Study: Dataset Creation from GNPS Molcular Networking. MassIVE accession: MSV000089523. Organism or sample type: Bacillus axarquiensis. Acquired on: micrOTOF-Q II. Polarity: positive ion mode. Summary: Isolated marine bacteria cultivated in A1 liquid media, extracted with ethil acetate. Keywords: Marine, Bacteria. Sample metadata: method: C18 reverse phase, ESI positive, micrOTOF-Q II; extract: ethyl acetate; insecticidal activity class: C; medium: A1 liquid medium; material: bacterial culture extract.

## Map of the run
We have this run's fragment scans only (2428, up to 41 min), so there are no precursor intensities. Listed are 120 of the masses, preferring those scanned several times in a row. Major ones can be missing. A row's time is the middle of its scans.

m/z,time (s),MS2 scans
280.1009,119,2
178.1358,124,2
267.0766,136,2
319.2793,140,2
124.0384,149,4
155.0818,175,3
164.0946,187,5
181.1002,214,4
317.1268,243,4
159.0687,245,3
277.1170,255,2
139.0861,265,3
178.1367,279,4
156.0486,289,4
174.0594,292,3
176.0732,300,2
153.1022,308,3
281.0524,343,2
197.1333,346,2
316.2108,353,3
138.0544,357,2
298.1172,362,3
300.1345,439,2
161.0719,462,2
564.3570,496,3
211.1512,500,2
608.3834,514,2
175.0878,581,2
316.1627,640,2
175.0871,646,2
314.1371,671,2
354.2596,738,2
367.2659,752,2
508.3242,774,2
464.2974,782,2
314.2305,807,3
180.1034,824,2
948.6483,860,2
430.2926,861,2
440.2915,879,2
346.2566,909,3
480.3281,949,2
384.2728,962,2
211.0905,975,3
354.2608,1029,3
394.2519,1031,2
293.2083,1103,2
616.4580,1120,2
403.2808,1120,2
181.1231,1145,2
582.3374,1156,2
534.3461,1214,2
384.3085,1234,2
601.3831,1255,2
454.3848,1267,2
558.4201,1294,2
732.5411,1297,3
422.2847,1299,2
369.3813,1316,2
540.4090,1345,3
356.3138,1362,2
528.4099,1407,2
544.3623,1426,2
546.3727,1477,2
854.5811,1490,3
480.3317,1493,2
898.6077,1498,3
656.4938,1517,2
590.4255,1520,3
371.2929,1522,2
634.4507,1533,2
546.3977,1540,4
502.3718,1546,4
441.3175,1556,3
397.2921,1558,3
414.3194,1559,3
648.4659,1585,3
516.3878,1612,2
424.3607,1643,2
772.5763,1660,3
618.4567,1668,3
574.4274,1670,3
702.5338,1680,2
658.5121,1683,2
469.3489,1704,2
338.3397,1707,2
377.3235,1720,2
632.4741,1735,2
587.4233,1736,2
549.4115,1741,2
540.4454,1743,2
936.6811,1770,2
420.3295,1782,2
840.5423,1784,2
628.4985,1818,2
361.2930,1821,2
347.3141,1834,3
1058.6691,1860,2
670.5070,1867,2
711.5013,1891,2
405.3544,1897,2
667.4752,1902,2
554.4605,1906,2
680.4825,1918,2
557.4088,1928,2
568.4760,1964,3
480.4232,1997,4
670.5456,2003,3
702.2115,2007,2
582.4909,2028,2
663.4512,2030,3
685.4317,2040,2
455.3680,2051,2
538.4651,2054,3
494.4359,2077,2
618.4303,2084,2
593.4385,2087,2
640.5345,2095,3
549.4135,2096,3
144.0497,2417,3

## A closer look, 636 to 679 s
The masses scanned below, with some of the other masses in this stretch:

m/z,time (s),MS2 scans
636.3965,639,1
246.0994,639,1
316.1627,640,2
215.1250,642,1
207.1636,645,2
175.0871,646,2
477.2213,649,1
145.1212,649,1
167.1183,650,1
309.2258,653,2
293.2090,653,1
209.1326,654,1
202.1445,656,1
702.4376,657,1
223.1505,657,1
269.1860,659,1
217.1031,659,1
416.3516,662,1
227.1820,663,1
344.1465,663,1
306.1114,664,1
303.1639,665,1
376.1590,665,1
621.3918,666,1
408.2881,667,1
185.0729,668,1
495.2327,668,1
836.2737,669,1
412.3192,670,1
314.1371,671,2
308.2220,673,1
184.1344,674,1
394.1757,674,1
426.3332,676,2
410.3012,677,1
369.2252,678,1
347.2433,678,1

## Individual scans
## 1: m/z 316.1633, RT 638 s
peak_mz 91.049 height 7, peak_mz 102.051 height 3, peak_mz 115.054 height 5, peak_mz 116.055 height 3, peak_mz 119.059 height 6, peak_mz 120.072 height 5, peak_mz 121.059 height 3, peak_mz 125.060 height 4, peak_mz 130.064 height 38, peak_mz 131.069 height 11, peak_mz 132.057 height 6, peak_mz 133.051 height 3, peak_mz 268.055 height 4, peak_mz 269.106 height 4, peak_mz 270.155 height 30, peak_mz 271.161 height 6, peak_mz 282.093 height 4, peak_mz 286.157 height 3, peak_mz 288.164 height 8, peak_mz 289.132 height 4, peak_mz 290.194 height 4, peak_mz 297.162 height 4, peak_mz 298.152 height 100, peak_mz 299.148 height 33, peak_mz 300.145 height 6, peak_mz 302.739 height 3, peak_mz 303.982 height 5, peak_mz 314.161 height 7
Ion C17H22N3O3+, likely [M+H]+ of C17H21N3O3; structure open. (p = 0.84).
Peak assignments:
- 91.049 = C2H7N2O2+
- 115.054 = C9H7+
- 119.059 = C7H7N2+
- 130.064 = C9H8N+
- 298.152 = C17H20N3O2+

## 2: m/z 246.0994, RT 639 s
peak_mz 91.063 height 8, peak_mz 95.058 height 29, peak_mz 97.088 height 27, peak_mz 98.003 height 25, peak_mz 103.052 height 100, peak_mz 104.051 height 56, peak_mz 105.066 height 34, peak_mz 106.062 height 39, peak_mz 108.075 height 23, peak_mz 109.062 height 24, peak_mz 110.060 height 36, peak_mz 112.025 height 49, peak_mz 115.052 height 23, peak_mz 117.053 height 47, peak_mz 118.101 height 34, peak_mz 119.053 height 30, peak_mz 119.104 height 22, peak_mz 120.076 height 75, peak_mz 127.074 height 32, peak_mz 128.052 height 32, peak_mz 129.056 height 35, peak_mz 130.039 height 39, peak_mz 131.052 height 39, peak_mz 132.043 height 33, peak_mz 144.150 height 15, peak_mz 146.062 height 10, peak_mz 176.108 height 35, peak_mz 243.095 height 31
No confident formula. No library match.

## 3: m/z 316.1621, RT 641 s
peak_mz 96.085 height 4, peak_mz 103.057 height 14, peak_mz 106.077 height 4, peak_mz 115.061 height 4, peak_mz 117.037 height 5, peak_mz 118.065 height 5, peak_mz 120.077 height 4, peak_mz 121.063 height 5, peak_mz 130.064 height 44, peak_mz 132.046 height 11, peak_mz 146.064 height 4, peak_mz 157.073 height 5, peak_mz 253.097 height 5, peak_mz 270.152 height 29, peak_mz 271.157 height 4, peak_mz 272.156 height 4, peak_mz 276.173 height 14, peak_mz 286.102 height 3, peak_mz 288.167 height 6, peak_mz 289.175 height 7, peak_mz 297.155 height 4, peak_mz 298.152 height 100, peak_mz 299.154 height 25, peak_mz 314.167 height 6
Best ion formula, uncertain: C17H22N3O3+. (p = 0.58).
Peak assignments:
- 118.065 = C8H8N+
- 120.077 = C3H10N3O2+
- 121.063 = C8H9O+
- 130.064 = C9H8N+
- 253.097 = C15H13N2O2+
- 288.167 = C16H22N3O2+
- 298.152 = C17H20N3O2+

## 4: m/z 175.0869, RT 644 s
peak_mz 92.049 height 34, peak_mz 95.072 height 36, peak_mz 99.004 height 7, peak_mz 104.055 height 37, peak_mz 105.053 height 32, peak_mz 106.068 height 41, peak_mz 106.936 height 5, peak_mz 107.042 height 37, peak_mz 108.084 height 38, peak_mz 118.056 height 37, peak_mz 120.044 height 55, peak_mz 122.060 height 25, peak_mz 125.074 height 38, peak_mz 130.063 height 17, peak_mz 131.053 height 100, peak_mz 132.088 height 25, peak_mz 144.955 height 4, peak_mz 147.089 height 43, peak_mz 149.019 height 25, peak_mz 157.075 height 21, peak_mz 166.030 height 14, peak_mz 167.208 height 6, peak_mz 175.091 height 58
Precursor loses H2O to 157.075. By mass alone: 92.049 C6H6N+. No confident formula. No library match.

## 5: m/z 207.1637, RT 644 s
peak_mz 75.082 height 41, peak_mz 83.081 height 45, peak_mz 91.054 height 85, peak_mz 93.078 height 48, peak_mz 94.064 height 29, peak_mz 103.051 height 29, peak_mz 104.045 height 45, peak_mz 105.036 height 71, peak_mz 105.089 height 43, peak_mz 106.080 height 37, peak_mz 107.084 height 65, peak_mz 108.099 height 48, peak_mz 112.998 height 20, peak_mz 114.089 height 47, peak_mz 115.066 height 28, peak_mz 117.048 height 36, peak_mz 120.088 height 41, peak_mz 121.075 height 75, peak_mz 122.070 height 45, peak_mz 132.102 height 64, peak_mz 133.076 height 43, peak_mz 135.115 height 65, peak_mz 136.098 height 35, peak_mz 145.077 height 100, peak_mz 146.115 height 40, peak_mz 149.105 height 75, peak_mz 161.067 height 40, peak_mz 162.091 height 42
No confident formula. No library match.

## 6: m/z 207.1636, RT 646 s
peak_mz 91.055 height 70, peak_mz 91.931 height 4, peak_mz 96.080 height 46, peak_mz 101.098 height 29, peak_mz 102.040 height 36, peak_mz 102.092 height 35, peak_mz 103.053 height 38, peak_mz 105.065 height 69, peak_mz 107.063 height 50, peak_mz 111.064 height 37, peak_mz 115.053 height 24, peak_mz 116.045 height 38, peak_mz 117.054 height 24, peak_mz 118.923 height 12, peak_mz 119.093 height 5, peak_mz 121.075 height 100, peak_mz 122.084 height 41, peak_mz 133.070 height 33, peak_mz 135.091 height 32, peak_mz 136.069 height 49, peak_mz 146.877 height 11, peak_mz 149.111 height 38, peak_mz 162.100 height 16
No confident formula. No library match.

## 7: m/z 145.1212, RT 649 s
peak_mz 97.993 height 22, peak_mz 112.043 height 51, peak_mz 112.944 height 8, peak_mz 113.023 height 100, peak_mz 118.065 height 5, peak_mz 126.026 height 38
Ion C8H17O2+, likely [M+H]+ of C8H16O2; structure open. Some main peaks are unassigned, so the spectrum may be mixed.

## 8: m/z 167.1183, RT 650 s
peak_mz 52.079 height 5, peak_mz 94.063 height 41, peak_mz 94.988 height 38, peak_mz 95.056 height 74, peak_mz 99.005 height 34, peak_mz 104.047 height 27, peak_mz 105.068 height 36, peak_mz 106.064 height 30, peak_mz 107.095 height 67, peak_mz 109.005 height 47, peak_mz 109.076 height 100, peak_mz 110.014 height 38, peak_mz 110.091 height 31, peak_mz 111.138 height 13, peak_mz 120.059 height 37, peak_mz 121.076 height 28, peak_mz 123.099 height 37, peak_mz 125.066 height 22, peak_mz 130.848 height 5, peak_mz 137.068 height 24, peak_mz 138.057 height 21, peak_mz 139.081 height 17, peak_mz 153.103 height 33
Best ion formula, uncertain: C9H15N2O+. A better scan would help confirm this. Some main peaks are unassigned, so the spectrum may be mixed.

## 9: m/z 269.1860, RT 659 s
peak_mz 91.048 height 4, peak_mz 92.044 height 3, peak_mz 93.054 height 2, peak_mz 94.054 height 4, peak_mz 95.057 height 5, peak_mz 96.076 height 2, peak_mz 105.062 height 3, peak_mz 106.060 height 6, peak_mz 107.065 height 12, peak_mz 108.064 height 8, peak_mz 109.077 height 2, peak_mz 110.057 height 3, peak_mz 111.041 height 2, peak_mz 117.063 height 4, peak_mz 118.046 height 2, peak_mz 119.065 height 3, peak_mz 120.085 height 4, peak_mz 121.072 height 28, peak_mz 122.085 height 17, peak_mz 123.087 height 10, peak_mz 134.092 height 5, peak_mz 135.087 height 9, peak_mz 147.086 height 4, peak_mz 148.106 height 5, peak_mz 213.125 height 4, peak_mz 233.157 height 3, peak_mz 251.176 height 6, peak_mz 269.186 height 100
Precursor loses H2O to 251.176, C4H8 to 213.125. By mass alone: 109.077 C6H9N2+, 108.064 C3H10NO3+, 93.054 C3H9O3+. No confident formula. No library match.

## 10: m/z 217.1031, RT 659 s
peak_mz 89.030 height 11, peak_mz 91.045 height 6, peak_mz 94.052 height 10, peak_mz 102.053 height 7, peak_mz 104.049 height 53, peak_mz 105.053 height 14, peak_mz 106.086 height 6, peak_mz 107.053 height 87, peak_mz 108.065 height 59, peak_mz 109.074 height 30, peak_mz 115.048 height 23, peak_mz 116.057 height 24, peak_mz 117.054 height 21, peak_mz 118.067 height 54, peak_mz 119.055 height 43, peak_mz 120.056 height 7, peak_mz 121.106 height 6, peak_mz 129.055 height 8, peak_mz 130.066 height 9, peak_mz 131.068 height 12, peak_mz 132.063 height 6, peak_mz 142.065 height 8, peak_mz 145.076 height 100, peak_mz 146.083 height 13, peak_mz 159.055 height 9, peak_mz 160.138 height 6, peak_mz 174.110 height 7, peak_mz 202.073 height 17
By mass alone: 106.086 C4H12NO2+. No confident formula. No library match.

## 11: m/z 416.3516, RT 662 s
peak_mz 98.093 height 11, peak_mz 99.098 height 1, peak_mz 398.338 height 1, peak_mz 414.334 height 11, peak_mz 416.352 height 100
Ion C27H46NO2+, likely [M+H]+ of C27H45NO2; structure open.

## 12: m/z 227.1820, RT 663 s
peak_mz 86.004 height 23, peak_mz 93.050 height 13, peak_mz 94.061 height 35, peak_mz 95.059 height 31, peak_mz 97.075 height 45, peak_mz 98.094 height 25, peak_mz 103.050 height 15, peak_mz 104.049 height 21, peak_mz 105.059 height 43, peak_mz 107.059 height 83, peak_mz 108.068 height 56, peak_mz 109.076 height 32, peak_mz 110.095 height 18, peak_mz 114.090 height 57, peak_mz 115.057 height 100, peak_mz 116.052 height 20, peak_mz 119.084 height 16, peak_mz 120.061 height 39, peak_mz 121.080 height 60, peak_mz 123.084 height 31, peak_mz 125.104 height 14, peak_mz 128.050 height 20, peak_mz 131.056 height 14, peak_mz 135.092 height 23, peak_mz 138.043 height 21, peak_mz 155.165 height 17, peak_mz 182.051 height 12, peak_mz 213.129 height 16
By mass alone: 98.094 C6H12N+. No confident formula. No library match.

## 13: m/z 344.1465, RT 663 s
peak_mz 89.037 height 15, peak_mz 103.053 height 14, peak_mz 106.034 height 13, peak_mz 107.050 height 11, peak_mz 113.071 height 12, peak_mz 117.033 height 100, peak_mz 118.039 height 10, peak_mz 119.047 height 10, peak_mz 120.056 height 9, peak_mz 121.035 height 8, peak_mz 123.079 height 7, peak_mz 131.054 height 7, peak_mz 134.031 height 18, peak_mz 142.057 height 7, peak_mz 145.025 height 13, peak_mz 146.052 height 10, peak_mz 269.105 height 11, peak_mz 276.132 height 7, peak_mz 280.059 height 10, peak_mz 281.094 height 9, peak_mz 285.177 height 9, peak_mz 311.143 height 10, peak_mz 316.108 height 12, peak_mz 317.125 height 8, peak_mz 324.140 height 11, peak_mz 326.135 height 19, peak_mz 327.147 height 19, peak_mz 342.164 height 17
Ion C19H22NO5+, likely [M+H]+ of C19H21NO5; structure open. (p = 0.89).
Ranked candidates for C19H21NO5 [M+H]+:
- COc1cc(C=CC(=O)NCC(OC)c2ccc(O)cc2)ccc1O (0.20)
- n-feruloyl-3-methoxytyramine, COc1cc(C=CC(=O)NCCc2ccc(O)c(OC)c2)ccc1O (0.13)
- COc1cc(C=CC(=O)NCCc2ccc(O)c(CO)c2)ccc1O (0.06)
- COc1ccc(C=CC(=O)NCC(OC)c2ccc(O)cc2)cc1O (0.04)
- COc1ccc(C(O)CNC(=O)C=Cc2ccc(O)c(OC)c2)cc1 (in silico) (0.03)
- something else (0.54)
Peak assignments:
- 89.037 = C7H5+
- 103.053 = C8H7+
- 107.050 = C7H7O+
- 117.033 = C8H5O+
- 123.079 = C8H11O+
- 326.135 = C19H20NO4+

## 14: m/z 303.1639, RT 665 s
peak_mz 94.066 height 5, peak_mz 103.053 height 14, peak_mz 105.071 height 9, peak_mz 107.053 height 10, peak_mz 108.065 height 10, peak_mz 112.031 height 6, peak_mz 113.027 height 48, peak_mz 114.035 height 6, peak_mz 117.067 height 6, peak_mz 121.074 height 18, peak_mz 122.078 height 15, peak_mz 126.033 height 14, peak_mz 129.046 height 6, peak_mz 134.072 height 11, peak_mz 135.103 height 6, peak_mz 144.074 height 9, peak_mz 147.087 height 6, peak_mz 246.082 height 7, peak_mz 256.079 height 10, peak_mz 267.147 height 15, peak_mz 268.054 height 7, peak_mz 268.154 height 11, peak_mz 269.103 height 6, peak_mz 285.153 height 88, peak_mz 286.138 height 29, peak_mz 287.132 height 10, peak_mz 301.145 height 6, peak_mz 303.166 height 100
Precursor loses NH3 to 286.138, H2O to 285.153. Tentative formulas, best first: C12H23N4O5+, score 0.86. If right, neutral C12H22N4O5, [M+H]+. If C12H23N4O5+: peaks explained: 287.132 C11H19N4O5+, 286.138 C12H20N3O5+, 285.153 C12H21N4O4+, 267.147 C12H19N4O3+, 147.087 C4H11N4O2+, 135.103 C6H15O3+, 121.074 C7H9N2+, 108.065 C3H10NO3+, 105.071 C8H9+, 103.053 C8H7+, 94.066 C6H8N+. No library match.

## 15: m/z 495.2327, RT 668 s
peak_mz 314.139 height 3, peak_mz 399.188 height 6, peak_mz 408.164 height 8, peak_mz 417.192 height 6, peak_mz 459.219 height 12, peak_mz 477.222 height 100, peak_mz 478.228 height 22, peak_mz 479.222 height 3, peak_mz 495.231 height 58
Best ion formula, uncertain: C27H36NaO7+. (p = 0.58).
Peak assignments:
- 417.192 = C23H29O7+
- 477.222 = C27H34NaO6+
- 495.231 = C27H36NaO7+ (precursor)

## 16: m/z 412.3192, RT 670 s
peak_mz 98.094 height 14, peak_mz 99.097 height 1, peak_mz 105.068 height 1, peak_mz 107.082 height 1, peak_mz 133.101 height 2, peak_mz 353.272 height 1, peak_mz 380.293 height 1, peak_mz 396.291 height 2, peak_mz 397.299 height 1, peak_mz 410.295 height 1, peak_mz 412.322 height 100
Composition C27H42NO2+; not identified further.

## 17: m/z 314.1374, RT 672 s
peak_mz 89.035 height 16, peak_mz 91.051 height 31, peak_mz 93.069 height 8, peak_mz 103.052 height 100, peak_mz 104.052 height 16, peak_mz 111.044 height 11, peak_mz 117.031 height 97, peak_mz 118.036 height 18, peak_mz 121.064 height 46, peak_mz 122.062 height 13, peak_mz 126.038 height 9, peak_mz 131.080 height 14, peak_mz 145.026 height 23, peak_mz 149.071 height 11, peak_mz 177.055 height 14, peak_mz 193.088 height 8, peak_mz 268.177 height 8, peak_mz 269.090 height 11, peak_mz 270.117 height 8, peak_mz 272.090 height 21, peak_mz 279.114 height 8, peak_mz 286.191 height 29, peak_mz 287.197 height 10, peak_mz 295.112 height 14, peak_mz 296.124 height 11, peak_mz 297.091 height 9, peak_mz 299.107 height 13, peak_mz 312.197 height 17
Precursor loses C3H6 to 272.090. By mass alone: 131.080 C5H11N2O2+. No confident formula. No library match.

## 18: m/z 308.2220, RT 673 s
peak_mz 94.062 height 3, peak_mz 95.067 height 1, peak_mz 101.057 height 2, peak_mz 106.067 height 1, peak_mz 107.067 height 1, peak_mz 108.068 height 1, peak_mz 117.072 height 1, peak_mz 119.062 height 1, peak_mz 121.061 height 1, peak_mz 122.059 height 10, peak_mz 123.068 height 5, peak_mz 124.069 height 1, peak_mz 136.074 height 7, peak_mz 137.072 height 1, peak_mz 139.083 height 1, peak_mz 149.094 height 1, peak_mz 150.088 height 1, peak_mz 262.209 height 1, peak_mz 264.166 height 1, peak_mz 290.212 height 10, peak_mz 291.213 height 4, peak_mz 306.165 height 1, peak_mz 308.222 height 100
Ion C18H30NO3+, likely [M+H]+ of C18H29NO3; structure open. A better scan would help confirm this. (p = 0.77).
Ranked candidates for C18H29NO3 [M+H]+:
- 1-hydroxy-12-(5-hydroxy-6-methylpyridin-2-yl)dodecan-6-one, Cc1nc(CCCCCCC(=O)CCCCCO)ccc1O (0.18)
- Cc1ccc(O)c(CCCCCCCCCCCC(=O)O)n1 (in silico) (0.04)
- something else (0.78)
Peak assignments:
- 122.059 = C7H8NO+
- 136.074 = C8H10NO+
- 149.094 = C10H13O+
- 290.212 = C18H28NO2+
- 308.222 = C18H30NO3+ (precursor)

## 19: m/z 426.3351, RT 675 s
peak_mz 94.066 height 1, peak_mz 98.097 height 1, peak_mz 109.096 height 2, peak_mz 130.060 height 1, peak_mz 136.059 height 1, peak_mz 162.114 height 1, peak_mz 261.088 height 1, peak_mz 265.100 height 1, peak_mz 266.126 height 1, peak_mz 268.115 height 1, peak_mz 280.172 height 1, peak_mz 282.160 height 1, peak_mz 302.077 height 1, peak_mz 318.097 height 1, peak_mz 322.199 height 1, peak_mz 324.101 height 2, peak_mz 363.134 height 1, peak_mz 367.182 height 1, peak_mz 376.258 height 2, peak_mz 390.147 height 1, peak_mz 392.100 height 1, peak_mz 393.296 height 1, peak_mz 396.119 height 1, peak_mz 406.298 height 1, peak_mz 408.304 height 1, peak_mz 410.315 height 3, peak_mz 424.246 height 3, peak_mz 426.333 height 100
By mass alone: 98.097 C6H12N+, 94.066 C6H8N+. No confident formula. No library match.

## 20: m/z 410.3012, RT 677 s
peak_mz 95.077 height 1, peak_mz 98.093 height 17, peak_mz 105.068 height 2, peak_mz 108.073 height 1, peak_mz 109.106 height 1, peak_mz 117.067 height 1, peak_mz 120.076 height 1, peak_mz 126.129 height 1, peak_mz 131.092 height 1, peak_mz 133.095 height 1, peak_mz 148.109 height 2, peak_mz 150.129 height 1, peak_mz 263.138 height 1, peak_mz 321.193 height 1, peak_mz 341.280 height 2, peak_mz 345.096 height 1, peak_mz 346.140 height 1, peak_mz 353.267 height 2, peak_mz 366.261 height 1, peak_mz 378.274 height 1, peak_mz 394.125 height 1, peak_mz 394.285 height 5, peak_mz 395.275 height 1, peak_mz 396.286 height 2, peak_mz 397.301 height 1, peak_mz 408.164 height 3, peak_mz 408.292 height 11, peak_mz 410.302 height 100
Best ion formula, uncertain: C27H40NO2+. A better scan would help confirm this.

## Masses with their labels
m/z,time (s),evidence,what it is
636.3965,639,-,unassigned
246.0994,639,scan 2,unassigned
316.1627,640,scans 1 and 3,probably C17H21N3O3 [M+H]+
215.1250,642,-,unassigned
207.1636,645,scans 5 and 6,unassigned
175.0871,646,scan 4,unassigned
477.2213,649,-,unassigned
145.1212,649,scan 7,probably C8H16O2 [M+H]+ (the spectrum may be mixed)
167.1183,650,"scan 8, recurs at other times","tentatively C9H15N2O+ (the spectrum may be mixed) (perhaps background, or a peak's tail)"
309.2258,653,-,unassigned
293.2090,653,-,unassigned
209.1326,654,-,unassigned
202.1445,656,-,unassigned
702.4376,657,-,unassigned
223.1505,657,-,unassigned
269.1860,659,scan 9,unassigned
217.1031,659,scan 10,unassigned
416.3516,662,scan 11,probably C27H45NO2 [M+H]+
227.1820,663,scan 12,unassigned
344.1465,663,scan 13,probably C19H21NO5 [M+H]+
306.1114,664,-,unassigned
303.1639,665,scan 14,unassigned
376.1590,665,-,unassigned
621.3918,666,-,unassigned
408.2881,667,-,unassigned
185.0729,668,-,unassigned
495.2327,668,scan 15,tentatively C27H36NaO7+
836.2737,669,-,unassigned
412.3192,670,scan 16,probably C27H42NO2+
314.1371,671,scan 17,unassigned
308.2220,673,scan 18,probably C18H29NO3 [M+H]+
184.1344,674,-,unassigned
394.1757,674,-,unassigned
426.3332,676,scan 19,unassigned
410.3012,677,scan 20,tentatively C27H40NO2+
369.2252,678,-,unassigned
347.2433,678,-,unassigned